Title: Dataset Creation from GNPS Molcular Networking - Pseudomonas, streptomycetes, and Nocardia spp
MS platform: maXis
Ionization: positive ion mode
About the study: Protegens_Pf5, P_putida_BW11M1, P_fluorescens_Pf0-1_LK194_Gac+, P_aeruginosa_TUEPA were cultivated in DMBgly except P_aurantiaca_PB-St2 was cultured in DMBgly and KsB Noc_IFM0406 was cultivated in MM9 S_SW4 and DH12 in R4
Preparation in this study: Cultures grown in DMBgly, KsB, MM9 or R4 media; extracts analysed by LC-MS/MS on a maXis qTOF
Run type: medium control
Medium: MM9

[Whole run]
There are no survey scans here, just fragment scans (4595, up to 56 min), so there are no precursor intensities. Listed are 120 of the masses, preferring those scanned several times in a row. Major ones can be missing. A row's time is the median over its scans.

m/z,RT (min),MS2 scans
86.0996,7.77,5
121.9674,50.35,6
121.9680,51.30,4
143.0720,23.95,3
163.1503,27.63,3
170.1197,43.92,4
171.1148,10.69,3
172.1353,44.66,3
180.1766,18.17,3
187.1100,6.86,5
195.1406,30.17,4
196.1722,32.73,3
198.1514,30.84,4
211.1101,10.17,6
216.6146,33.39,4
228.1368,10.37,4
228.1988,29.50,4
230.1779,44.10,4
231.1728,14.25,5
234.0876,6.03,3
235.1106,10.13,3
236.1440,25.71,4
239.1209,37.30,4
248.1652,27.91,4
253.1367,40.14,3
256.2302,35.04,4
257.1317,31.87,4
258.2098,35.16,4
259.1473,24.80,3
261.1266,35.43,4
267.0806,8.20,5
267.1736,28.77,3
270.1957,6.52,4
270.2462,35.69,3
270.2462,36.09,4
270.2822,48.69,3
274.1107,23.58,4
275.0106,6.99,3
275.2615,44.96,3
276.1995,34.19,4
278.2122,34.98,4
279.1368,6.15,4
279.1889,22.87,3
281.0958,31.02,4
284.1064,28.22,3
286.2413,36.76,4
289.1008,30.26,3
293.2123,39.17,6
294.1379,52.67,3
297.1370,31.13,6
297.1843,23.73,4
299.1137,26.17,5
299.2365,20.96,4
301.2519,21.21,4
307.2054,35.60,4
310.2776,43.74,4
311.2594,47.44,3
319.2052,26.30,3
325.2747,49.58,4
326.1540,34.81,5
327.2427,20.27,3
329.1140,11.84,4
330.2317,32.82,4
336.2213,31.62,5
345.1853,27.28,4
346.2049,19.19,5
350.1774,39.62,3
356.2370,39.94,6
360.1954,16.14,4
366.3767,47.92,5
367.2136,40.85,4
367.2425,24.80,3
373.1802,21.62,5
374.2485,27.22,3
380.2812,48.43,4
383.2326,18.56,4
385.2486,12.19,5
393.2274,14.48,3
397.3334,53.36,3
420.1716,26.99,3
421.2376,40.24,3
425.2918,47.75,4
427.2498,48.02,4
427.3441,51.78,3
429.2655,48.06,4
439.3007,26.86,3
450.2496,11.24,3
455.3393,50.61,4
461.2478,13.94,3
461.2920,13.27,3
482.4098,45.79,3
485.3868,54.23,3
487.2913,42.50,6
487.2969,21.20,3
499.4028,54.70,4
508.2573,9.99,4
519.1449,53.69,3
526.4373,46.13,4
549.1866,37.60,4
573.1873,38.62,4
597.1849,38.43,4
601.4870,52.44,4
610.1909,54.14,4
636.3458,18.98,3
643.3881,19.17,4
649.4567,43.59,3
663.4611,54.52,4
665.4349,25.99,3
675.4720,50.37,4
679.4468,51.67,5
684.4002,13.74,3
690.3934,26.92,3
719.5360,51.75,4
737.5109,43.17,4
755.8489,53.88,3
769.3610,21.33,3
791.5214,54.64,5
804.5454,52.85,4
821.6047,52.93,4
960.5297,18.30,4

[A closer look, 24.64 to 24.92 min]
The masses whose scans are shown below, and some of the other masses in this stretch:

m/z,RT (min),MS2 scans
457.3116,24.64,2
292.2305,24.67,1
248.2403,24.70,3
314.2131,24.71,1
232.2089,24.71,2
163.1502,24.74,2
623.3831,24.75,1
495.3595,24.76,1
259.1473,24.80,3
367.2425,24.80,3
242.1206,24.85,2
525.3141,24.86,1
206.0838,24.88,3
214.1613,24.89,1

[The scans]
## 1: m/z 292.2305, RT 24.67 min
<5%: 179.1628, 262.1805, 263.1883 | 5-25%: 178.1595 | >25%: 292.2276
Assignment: The ion is C18H30NO2+. (p = 0.98).
Peaks:
178.1595 C12H20N+
262.1805 C16H24NO2+ (C2H6 lost)
263.1883 C16H25NO2+•
292.2276 C18H30NO2+ precursor

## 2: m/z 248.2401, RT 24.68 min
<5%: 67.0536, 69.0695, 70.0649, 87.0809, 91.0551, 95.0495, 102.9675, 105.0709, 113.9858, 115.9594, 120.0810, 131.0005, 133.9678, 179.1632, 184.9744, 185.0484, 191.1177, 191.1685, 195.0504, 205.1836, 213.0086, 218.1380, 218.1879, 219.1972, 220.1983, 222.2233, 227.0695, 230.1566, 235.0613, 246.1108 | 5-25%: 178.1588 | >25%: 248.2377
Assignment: The ion is C17H30N+. (p = 0.96).
Peaks:
67.0536 C5H7+
70.0649 C4H8N+
91.0551 C7H7+
105.0709 C8H9+
120.0810 C8H10N+
178.1588 C12H20N+ (C5H10 lost)
248.2377 C17H30N+ precursor

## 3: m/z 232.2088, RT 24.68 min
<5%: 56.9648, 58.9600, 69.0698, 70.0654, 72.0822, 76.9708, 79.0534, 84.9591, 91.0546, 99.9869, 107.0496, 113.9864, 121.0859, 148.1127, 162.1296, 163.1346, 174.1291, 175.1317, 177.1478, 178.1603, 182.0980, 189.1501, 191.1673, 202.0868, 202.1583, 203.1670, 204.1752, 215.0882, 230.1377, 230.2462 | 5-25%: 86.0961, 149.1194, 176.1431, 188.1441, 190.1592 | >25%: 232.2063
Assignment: Ion formula probably C16H26N+. (p = 0.65).
Peaks:
69.0698 C5H9+
70.0654 C4H8N+
79.0534 C6H7+
86.0961 C5H12N+
91.0546 C7H7+
148.1127 C10H14N+ (C6H12 lost)
149.1194 C10H15N+•
176.1431 C12H18N+ (C4H8 lost)
188.1441 C13H18N+ (C3H8 lost)
190.1592 C13H20N+ (C3H6 lost)
202.1583 C14H20N+ (C2H6 lost)
203.1670 C14H21N+•
204.1752 C14H22N+ (C2H4 lost)
232.2063 C16H26N+ precursor

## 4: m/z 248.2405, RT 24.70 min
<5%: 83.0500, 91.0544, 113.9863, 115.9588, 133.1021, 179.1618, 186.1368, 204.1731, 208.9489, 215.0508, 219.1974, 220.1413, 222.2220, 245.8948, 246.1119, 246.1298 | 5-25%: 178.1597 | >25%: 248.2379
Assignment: The ion is C17H30N+. This scan alone may not settle the call. (p = 0.94).
Peaks:
133.1021 C10H13+
178.1597 C12H20N+ (C5H10 lost)
222.2220 C15H28N+ (C2H2 lost)
248.2379 C17H30N+ precursor

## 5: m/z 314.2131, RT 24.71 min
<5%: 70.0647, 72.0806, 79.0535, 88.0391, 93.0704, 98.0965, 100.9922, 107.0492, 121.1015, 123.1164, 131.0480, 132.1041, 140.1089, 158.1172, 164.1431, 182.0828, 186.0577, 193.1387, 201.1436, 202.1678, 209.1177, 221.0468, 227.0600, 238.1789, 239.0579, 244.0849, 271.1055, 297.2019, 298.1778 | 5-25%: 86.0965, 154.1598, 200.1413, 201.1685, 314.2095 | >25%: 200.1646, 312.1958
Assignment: Ion formula probably C18H29NNaO2+. Another ion of the same compound would help confirm this. (p = 0.73).
Peaks:
86.0965 C5H12N+
154.1598 C10H20N+
200.1413 C12H19NNa+
200.1646 C11H22NO2+
314.2095 C18H29NNaO2+ precursor

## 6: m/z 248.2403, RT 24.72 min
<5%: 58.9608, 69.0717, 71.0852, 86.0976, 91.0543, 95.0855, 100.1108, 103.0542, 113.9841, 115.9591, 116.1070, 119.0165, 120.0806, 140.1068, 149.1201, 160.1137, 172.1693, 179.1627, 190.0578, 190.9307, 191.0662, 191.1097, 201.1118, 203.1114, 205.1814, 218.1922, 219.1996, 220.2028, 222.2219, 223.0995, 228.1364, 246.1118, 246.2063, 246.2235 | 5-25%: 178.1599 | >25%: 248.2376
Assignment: The ion is C17H30N+. This scan alone may not settle the call. (p = 0.92).
Peaks:
91.0543 C7H7+
95.0855 C7H11+
103.0542 C8H7+
120.0806 C8H10N+
178.1599 C12H20N+ (C5H10 lost)
222.2219 C15H28N+ (C2H2 lost)
248.2376 C17H30N+ precursor

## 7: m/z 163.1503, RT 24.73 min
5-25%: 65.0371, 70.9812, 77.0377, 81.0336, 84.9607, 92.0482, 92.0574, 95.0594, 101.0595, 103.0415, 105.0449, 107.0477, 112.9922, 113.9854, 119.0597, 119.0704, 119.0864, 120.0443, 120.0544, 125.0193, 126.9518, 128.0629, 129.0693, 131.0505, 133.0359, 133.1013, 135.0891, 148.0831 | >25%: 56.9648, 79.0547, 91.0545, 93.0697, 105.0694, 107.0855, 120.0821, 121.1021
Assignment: Mass differences fit C3H6 to 121.1021, C4H8 to 107.0855. Small ions: 91.0545 C7H7+, 79.0547 C6H7+. Commonly read as 91.0545 (benzyl or tropylium), though other structures fit. Candidate ion formulas, none certain: C12H19+ 0.38.

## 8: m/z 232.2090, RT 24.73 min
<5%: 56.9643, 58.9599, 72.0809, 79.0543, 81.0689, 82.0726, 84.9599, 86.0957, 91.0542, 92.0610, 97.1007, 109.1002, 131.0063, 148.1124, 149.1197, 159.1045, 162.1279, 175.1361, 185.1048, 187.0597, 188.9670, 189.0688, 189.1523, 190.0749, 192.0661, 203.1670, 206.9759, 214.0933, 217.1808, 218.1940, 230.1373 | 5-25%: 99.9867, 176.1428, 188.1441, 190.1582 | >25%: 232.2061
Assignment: Ion formula probably C16H26N+.

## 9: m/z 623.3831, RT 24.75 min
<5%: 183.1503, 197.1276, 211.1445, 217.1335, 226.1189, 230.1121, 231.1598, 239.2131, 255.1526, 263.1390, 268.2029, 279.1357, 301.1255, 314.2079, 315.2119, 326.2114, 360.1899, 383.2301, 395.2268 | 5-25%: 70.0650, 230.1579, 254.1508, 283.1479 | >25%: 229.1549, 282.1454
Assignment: Ion formula probably C30H51N6O8+. (p = 0.83).
Peaks:
70.0650 C4H8N+
229.1549 C11H21N2O3+
254.1508 C12H20N3O3+
282.1454 C13H20N3O4+

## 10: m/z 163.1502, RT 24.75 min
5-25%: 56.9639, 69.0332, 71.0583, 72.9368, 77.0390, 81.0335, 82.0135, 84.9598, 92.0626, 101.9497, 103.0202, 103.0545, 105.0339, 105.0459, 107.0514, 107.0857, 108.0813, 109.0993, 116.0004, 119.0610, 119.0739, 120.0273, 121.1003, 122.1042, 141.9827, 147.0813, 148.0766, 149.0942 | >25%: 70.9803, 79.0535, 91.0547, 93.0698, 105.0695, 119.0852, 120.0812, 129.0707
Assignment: Mass differences fit C4H8 to 107.0857. Small ions: 107.0857 C8H11+, 91.0547 C7H7+, 77.0390 C6H5+. Commonly read as 91.0547 (benzyl or tropylium), though other structures fit.

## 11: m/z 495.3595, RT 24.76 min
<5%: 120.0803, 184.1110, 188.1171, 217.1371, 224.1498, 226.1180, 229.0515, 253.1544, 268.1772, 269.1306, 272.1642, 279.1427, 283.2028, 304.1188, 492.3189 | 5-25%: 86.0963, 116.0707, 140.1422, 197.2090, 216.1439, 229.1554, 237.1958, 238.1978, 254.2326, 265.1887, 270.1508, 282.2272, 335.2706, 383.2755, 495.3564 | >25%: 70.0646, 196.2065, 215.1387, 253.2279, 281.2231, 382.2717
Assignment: Small ions: 116.0707 C5H10NO2+, 86.0963 C5H12N+, 70.0646 C4H8N+. Commonly read as 70.0646 (proline immonium), though other structures fit.

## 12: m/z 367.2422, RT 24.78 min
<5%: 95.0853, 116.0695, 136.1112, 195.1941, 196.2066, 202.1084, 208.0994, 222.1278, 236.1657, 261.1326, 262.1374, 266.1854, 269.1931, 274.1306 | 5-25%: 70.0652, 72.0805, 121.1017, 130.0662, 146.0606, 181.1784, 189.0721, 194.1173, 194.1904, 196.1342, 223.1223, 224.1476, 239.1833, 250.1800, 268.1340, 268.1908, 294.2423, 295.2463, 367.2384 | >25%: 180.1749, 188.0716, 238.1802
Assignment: Small ions: 121.1017 C9H13+, 72.0805 C4H10N+, 70.0652 C4H8N+. Candidate ion formulas, none certain: C23H31N2O2+ 0.30.

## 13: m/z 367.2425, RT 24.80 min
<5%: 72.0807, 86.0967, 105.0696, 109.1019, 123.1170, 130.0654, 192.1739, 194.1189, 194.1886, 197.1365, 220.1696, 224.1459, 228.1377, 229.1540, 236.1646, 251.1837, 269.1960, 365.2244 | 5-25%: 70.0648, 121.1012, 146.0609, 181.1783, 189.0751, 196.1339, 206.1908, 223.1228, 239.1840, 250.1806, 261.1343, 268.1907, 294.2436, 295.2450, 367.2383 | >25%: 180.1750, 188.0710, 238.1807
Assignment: C23H31N2O2+; most likely C23H30N2O2 as [M+H]+. No structure assigned. (p = 0.77).
Peaks:
70.0648 C4H8N+
72.0807 C4H10N+
121.1012 C9H13+
130.0654 C9H8N+
146.0609 C9H8NO+
180.1750 C12H22N+
188.0710 C11H10NO2+
196.1339 C11H18NO2+
206.1908 C14H24N+
223.1228 C15H15N2+
238.1807 C14H24NO2+
250.1806 C15H24NO2+
367.2383 C23H31N2O2+ precursor

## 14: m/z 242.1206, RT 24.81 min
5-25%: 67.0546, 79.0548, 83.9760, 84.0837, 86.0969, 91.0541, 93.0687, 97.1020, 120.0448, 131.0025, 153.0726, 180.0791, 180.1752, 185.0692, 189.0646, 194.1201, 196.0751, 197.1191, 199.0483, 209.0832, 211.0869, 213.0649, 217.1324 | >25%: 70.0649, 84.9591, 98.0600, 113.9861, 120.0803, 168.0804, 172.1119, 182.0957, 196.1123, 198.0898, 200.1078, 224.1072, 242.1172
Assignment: Ion formula probably C15H16NO2+. (p = 0.65).
Peaks:
67.0546 C5H7+
70.0649 C4H8N+
79.0548 C6H7+
91.0541 C7H7+
98.0600 C5H8NO+
120.0448 C7H6NO+
120.0803 C8H10N+
168.0804 C12H10N+ (C3H6O2 lost)
172.1119 C12H14N+ (C3H2O2 lost)
182.0957 C13H12N+ (C2H4O2 lost)
196.0751 C13H10NO+ (C2H6O lost)
196.1123 C14H14N+ (CH2O2 lost)
200.1078 C13H14NO+ (C2H2O lost)
209.0832 C14H11NO+•
224.1072 C15H14NO+ (H2O lost)
242.1172 C15H16NO2+ precursor

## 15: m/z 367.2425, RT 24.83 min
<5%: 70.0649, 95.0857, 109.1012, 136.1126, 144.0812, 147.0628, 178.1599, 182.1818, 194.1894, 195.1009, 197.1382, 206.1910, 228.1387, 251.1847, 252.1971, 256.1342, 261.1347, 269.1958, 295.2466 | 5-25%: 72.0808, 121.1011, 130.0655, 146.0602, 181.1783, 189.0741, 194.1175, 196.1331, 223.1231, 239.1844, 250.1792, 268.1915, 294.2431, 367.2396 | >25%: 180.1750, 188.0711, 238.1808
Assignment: C23H31N2O2+; most likely C23H30N2O2 as [M+H]+. No structure assigned. (p = 0.78).
Peaks:
72.0808 C4H10N+
121.1011 C9H13+
130.0655 C9H8N+
146.0602 C9H8NO+
180.1750 C12H22N+
188.0711 C11H10NO2+
194.1175 C11H16NO2+
196.1331 C11H18NO2+
223.1231 C15H15N2+
238.1808 C14H24NO2+
367.2396 C23H31N2O2+ precursor

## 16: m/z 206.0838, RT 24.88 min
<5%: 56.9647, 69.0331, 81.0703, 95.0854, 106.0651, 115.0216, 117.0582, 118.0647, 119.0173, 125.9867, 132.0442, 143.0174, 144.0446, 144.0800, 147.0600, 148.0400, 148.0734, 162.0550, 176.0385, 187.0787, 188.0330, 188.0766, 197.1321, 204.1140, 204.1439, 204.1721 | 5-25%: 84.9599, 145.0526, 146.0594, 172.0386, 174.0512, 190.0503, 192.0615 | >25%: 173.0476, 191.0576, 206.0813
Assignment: C11H12NO3+; most likely C11H11NO3 as [M+H]+. No structure assigned. (p = 0.94).
Peaks:
145.0526 C9H7NO+•
146.0594 C9H8NO+ (C2H4O2 lost)
162.0550 C9H8NO2+ (C2H4O lost)
172.0386 C10H6NO2+
173.0476 C10H7NO2+•
190.0503 C10H8NO3+ (CH4 lost)
191.0576 C10H9NO3+•
206.0813 C11H12NO3+ precursor

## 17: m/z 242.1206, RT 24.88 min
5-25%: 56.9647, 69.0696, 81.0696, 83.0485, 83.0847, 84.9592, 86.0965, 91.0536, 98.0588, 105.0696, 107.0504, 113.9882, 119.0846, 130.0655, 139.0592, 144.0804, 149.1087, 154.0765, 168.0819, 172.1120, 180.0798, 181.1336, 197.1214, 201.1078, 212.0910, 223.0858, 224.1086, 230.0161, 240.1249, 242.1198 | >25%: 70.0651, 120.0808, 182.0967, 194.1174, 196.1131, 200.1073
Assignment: Ion formula probably C15H16NO2+. (p = 0.59).
Peaks:
69.0696 C5H9+
70.0651 C4H8N+
81.0696 C6H9+
83.0485 C5H7O+
83.0847 C6H11+
91.0536 C7H7+
105.0696 C8H9+
120.0808 C8H10N+
130.0655 C9H8N+
144.0804 C10H10N+ (C5H6O2 lost)
168.0819 C12H10N+ (C3H6O2 lost)
172.1120 C12H14N+ (C3H2O2 lost)
182.0967 C13H12N+ (C2H4O2 lost)
196.1131 C14H14N+ (CH2O2 lost)
200.1073 C13H14NO+ (C2H2O lost)
242.1198 C15H16NO2+ precursor

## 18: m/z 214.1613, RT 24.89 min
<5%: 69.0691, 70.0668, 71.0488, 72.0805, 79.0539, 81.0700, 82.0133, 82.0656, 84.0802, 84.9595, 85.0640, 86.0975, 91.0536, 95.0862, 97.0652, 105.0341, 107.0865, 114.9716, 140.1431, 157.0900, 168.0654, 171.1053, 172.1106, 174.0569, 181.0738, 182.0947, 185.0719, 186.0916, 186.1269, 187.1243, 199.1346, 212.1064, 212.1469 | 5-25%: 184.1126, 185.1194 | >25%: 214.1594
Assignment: C15H20N+; most likely C15H19N as [M+H]+. No structure assigned. (p = 0.77).
Peaks:
69.0691 C5H9+
72.0805 C4H10N+
79.0539 C6H7+
81.0700 C6H9+
184.1126 C13H14N+ (C2H6 lost)
185.1194 C13H15N+•
214.1594 C15H20N+ precursor

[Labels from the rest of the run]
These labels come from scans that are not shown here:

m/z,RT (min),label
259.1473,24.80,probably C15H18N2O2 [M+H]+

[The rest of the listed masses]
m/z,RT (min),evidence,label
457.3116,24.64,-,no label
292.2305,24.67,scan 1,C18H30NO2+
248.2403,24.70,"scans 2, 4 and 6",C17H30N+
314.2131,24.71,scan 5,tentatively C18H29NNaO2+
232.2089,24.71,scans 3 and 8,tentatively C16H26N+
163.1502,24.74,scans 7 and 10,no label
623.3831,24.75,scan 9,tentatively C30H51N6O8+
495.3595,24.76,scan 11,no label
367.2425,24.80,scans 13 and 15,probably C23H30N2O2 [M+H]+
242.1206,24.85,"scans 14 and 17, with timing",probably [M+H-NH3]+ of the molecule that gives 259.1473 (C15H18N2O2)
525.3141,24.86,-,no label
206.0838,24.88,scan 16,probably C11H11NO3 [M+H]+
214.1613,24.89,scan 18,probably C15H19N [M+H]+

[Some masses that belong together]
- At 24.80 min, 2 masses probably come from one molecule, C15H18N2O2: 259.1473 [M+H]+ and 242.1206 [M+H-NH3]+.